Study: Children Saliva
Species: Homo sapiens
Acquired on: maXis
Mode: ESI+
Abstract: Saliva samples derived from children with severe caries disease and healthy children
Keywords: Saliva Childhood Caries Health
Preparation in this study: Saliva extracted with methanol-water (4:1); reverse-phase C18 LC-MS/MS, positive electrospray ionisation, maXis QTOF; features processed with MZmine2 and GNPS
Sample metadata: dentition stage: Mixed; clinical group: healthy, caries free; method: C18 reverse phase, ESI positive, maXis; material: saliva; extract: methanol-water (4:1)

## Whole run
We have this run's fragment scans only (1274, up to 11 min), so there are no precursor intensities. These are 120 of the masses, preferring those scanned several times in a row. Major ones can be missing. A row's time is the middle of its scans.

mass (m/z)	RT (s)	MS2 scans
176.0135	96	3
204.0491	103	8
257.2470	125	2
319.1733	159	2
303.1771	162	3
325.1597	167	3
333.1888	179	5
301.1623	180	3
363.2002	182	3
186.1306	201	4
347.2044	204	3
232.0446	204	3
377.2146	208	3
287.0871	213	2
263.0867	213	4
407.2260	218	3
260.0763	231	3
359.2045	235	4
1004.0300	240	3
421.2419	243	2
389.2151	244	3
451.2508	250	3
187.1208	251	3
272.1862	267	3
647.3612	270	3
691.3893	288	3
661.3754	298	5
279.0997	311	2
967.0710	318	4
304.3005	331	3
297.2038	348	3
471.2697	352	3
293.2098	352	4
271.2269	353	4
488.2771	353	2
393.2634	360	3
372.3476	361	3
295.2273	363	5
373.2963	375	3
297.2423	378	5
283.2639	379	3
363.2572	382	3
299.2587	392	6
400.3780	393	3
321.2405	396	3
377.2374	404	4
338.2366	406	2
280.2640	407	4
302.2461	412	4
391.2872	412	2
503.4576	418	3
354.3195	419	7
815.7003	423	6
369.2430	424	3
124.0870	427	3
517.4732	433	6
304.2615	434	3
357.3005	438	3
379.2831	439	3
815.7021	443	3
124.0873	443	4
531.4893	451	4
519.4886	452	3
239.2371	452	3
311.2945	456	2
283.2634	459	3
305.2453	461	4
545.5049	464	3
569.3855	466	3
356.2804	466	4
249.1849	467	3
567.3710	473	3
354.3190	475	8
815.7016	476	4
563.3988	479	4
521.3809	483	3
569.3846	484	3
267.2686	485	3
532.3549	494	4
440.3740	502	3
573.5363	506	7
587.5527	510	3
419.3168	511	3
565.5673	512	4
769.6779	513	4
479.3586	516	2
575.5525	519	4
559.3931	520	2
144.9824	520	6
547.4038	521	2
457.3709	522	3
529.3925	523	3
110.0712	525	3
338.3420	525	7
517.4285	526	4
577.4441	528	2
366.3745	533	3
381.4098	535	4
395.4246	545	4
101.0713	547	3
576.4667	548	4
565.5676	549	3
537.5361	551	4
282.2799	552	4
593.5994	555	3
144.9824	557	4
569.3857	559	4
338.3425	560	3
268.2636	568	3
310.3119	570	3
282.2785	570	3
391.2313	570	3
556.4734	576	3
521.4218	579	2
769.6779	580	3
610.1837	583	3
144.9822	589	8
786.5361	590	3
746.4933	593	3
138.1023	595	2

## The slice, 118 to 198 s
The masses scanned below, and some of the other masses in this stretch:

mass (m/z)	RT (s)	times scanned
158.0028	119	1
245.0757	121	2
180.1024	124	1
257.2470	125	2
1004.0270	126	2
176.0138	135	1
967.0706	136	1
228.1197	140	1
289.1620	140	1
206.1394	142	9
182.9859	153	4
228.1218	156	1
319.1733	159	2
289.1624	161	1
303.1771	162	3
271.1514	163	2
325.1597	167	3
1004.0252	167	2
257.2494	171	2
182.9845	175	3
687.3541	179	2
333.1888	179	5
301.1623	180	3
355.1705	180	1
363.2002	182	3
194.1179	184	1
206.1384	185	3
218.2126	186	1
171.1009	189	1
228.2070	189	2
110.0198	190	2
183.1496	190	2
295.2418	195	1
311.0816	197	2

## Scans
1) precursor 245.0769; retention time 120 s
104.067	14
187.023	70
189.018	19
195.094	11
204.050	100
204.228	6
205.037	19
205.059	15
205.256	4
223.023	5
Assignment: Best ion formula, uncertain: C10H14FN2O2S+. This ion alone may not settle the call.
Peak assignments: 187.023 = C8H8FO2S+ (C2H6N2 lost) | 204.050 = C8H11FNO2S+ (C2H3N lost)

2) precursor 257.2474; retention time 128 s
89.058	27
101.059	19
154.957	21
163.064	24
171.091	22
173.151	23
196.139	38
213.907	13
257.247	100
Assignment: Best ion formula, uncertain: C16H33O2+. This scan alone may not settle the call.

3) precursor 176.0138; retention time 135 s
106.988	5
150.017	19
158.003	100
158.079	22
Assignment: Probably not a sample metabolite as such: iron adduct ion, FeC5H12O3+. This scan alone may not settle the call.

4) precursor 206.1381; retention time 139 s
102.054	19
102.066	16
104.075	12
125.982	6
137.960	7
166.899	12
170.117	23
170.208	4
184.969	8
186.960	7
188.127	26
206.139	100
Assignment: [M+H]+ of C9H19NO4; best candidate, uncertain: Dexpanthenol, CC(C)(CO)C(O)C(=O)NCCCO.
Peak assignments: 102.054 = C4H8NO2+ | 170.117 = C9H16NO2+ (2 H2O lost) | 188.127 = C9H18NO3+ (H2O lost) | 206.139 = C9H20NO4+ (precursor)
Structure candidates for C9H19NO4 [M+H]+, most likely first: Dexpanthenol, CC(C)(CO)C(O)C(=O)NCCCO (56%) | 2-propylazepane-3,4,5,6-tetrol, CCCC1NCC(O)C(O)C(O)C1O (3%) | other (41%)

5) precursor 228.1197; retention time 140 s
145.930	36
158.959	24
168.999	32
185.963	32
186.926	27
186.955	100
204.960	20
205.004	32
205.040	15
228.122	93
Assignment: The ion is C9H19NNaO4+. This ion alone may not settle the call. Much of the strong signal is not assigned to this ion.

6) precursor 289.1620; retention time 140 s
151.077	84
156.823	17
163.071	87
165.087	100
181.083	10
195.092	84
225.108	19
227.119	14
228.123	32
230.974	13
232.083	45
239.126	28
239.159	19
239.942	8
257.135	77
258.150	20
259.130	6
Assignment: [M+H]+ of C10H20N6O4; best candidate, uncertain: COCN(CO)c1nc(N)nc(N(COC)COC)n1. This scan alone may not settle the call.
Peak assignments: 163.071 = C5H11N2O4+ | 165.087 = C5H13N2O4+ | 225.108 = C8H13N6O2+ | 228.123 = C9H16N4O3+• | 239.126 = C9H15N6O2+ | 257.135 = C9H17N6O3+ (CH4O lost)
Structure candidates for C10H20N6O4 [M+H]+, most likely first: COCN(CO)c1nc(N)nc(N(COC)COC)n1 (67%) | other (33%)

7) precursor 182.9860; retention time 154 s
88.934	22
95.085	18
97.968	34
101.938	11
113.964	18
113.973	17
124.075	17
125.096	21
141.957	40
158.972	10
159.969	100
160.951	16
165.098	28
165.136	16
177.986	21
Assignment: Reads as inorganic or metal-containing ion. This scan alone may not settle the call.

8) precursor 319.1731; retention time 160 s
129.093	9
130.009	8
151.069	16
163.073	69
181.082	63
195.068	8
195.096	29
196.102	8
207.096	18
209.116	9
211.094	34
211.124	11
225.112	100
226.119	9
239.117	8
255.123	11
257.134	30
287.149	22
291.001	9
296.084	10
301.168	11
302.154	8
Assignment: Best ion formula, uncertain: C11H23N6O5+.
Peak assignments: 163.073 = C6H7N6+ | 181.082 = C5H13N2O5+ | 211.094 = C9H13N3O3+• | 226.119 = C10H16N3O3+ (CH7N3O2 lost) | 257.134 = C9H17N6O3+ (C2H6O2 lost)

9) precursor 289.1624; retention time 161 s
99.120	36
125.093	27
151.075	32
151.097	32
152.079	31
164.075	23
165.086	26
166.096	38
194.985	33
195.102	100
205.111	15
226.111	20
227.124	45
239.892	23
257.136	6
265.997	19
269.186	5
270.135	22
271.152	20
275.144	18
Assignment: Best ion formula, uncertain: C10H21N6O4+. This scan alone may not settle the call.

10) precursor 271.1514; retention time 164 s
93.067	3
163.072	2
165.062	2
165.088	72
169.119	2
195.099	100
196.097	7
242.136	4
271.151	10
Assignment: Best ion formula, uncertain: C10H19N6O3+. This ion alone may not settle the call.
Peak assignments: 165.088 = C6H9N6+ | 195.099 = C7H11N6O+ (C3H8O2 lost) | 271.151 = C10H19N6O3+ (precursor)

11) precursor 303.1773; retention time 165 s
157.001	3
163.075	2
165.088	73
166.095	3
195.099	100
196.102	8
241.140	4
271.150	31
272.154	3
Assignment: The ion is C11H23N6O4+.
Peak assignments: 195.099 = C9H13N3O2+• | 271.150 = C10H19N6O3+ (CH4O lost)

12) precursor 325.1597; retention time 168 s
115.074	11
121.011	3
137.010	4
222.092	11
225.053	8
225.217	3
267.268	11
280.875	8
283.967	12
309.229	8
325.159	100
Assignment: Best ion formula, uncertain: C11H22N6NaO4+. This ion alone may not settle the call.

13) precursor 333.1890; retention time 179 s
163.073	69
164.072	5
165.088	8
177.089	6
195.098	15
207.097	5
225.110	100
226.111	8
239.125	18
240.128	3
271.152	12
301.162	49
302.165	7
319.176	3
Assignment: Ion C12H25N6O5+, likely [M+H]+ of C12H24N6O5; structure open.
Peak assignments: 163.073 = C6H7N6+ | 165.088 = C6H9N6+ | 195.098 = C6H15N2O5+ | 207.097 = C7H15N2O5+ | 225.110 = C10H15N3O3+• | 239.125 = C9H15N6O2+ | 271.152 = C10H19N6O3+ (C2H6O2 lost) | 301.162 = C11H21N6O4+ (CH4O lost)
Structure candidates for C12H24N6O5 [M+H]+, most likely first: COCN(COC)c1nc(NCO)nc(N(COC)COC)n1 (47%) | COCNc1nc(N(CO)COC)nc(N(COC)COC)n1 (30%) | other (23%)

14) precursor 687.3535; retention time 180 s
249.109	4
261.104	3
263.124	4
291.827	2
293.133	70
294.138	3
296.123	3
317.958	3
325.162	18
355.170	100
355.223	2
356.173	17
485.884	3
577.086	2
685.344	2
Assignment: Elutes with scan 13, and together they fit one molecule, C12H24N6O5, as [M+H]+ there and [2M+Na]+ here. That would make the ion C24H48N12NaO10+.

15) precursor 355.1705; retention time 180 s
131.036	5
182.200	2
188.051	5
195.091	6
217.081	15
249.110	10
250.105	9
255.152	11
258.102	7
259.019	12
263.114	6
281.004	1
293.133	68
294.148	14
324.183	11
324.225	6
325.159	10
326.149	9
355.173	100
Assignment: Elutes with scan 13, and together they fit one molecule, C12H24N6O5, as [M+H]+ there and [M+Na]+ here. Tentatively COCNc1nc(N(CO)COC)nc(N(COC)COC)n1 or a related isomer (C12H24N6O5, [M+Na]+). This ion alone may not settle the call.
Peak assignments: 217.081 = C8H13N2O5+ | 249.110 = C10H13N6O2+ | 263.114 = C12H15N4O3+ | 293.133 = C10H18N6NaO3+ (C2H6O2 lost) | 325.159 = C11H22N6NaO4+ (CH2O lost) | 355.173 = C12H24N6NaO5+ (precursor)

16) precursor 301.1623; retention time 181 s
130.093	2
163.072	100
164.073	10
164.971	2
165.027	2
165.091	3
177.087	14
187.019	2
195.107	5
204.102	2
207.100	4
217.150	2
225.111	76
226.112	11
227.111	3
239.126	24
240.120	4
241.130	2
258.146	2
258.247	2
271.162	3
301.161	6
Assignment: Ion C11H21N6O4+, likely [M+H]+ of C11H20N6O4; structure open.
Peak assignments: 177.087 = C6H13N2O4+ | 207.100 = C8H11N6O+ | 225.111 = C10H15N3O3+• | 239.126 = C9H15N6O2+ (C2H6O2 lost) | 301.161 = C11H21N6O4+ (precursor)
Structure candidates, most likely first: COCNc1nc(N(CO)COC)nc(N(CO)COC)n1 as [M+H-H2O]+ (18%) | COCNc1nc(NC(C)=O)nc(N(COC)COC)n1 as [M+H]+ (7%) | COCN(CO)c1nc(NCO)nc(N(COC)COC)n1 as [M+H-H2O]+ (6%) | COCNc1nc(N(C)COC)nc(N(C=O)COC)n1 as [M+H]+ (4%) | other (65%)

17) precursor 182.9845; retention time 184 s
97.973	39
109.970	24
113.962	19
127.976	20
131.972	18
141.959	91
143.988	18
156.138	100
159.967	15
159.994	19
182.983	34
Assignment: Reads as inorganic or metal-containing ion. This scan alone may not settle the call.

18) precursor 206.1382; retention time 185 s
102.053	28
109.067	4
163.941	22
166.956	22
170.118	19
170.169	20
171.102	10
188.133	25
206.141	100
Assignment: Not annotated.

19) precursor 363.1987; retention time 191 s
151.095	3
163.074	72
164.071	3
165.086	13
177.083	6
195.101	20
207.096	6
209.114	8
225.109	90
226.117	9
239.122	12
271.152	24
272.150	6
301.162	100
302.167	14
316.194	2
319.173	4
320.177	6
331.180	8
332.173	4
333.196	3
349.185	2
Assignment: [M+H]+ of C13H26N6O6; best candidate, uncertain: COCN(CO)c1nc(N(CO)COC)nc(N(COC)COC)n1.
Peak assignments: 165.086 = C5H13N2O4+ | 209.114 = C7H17N2O5+ | 225.109 = C7H17N2O6+ | 301.162 = C11H21N6O4+ (C2H6O2 lost) | 319.173 = C11H23N6O5+ (C2H4O lost)
Structure candidates for C13H26N6O6 [M+H]+, most likely first: COCN(CO)c1nc(N(CO)COC)nc(N(COC)COC)n1 (51%) | COCN(COC)c1nc(N(CO)CO)nc(N(COC)COC)n1 (8%) | other (41%)

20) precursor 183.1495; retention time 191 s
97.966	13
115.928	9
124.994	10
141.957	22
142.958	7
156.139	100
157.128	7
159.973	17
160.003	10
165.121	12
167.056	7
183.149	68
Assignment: Ion C10H19N2O+, likely [M+H]+ of C10H18N2O; structure open. This scan alone may not settle the call.
Peak assignments: 156.139 = C9H18NO+ (HCN lost) | 183.149 = C10H19N2O+ (precursor)

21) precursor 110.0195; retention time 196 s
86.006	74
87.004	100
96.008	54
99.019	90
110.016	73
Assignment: Reads as inorganic or metal-containing ion. This scan alone may not settle the call.

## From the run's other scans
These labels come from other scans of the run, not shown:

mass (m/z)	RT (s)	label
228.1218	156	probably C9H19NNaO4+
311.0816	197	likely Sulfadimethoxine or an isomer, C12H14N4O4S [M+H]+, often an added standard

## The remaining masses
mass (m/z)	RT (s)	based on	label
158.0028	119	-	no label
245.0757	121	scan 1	tentatively C10H14FN2O2S+
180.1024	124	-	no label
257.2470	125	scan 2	tentatively C16H33O2+
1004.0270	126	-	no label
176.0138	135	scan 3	probably an iron adduct ion
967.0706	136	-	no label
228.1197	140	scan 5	probably C9H19NNaO4+ (the spectrum may be mixed)
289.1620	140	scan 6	tentatively COCN(CO)c1nc(N)nc(N(COC)COC)n1, C10H20N6O4 [M+H]+, usually a lab contaminant
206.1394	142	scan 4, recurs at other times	tentatively Dexpanthenol, C9H19NO4 [M+H]+ (perhaps background, or a peak's tail)
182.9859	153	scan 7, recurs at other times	probably an inorganic or metal-containing ion (perhaps background, or a peak's tail)
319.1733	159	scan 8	tentatively C11H23N6O5+
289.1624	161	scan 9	tentatively C10H21N6O4+
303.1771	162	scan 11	C11H23N6O4+
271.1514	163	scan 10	tentatively C10H19N6O3+
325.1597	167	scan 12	tentatively C11H22N6NaO4+
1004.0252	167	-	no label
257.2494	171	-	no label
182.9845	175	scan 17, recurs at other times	probably an inorganic or metal-containing ion (perhaps background, or a peak's tail)
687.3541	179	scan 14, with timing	probably [2M+Na]+ of the molecule that gives 355.1705 (tentatively COCNc1nc(N(CO)COC)nc(N(COC)COC)n1 or an isomer), usually a lab contaminant
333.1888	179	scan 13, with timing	probably [M+H]+ of the molecule that gives 355.1705 (tentatively COCNc1nc(N(CO)COC)nc(N(COC)COC)n1 or an isomer), usually a lab contaminant
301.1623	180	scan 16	probably C11H20N6O4 [M+H]+
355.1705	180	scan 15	tentatively COCNc1nc(N(CO)COC)nc(N(COC)COC)n1 or an isomer, C12H24N6O5 [M+Na]+, usually a lab contaminant
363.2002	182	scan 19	tentatively COCN(CO)c1nc(N(CO)COC)nc(N(COC)COC)n1, C13H26N6O6 [M+H]+, usually a lab contaminant
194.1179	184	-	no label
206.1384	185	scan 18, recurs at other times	no label (perhaps background, or a peak's tail)
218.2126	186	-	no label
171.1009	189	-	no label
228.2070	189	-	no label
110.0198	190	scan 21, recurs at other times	probably an inorganic or metal-containing ion (perhaps background, or a peak's tail)
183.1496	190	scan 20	probably C10H18N2O [M+H]+
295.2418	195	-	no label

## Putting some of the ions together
- At 180 s, 3 masses probably come from one molecule, tentatively COCNc1nc(N(CO)COC)nc(N(COC)COC)n1 or an isomer (C12H24N6O5), usually a lab contaminant: 355.1705 [M+Na]+, 333.1888 [M+H]+ and 687.3541 [2M+Na]+.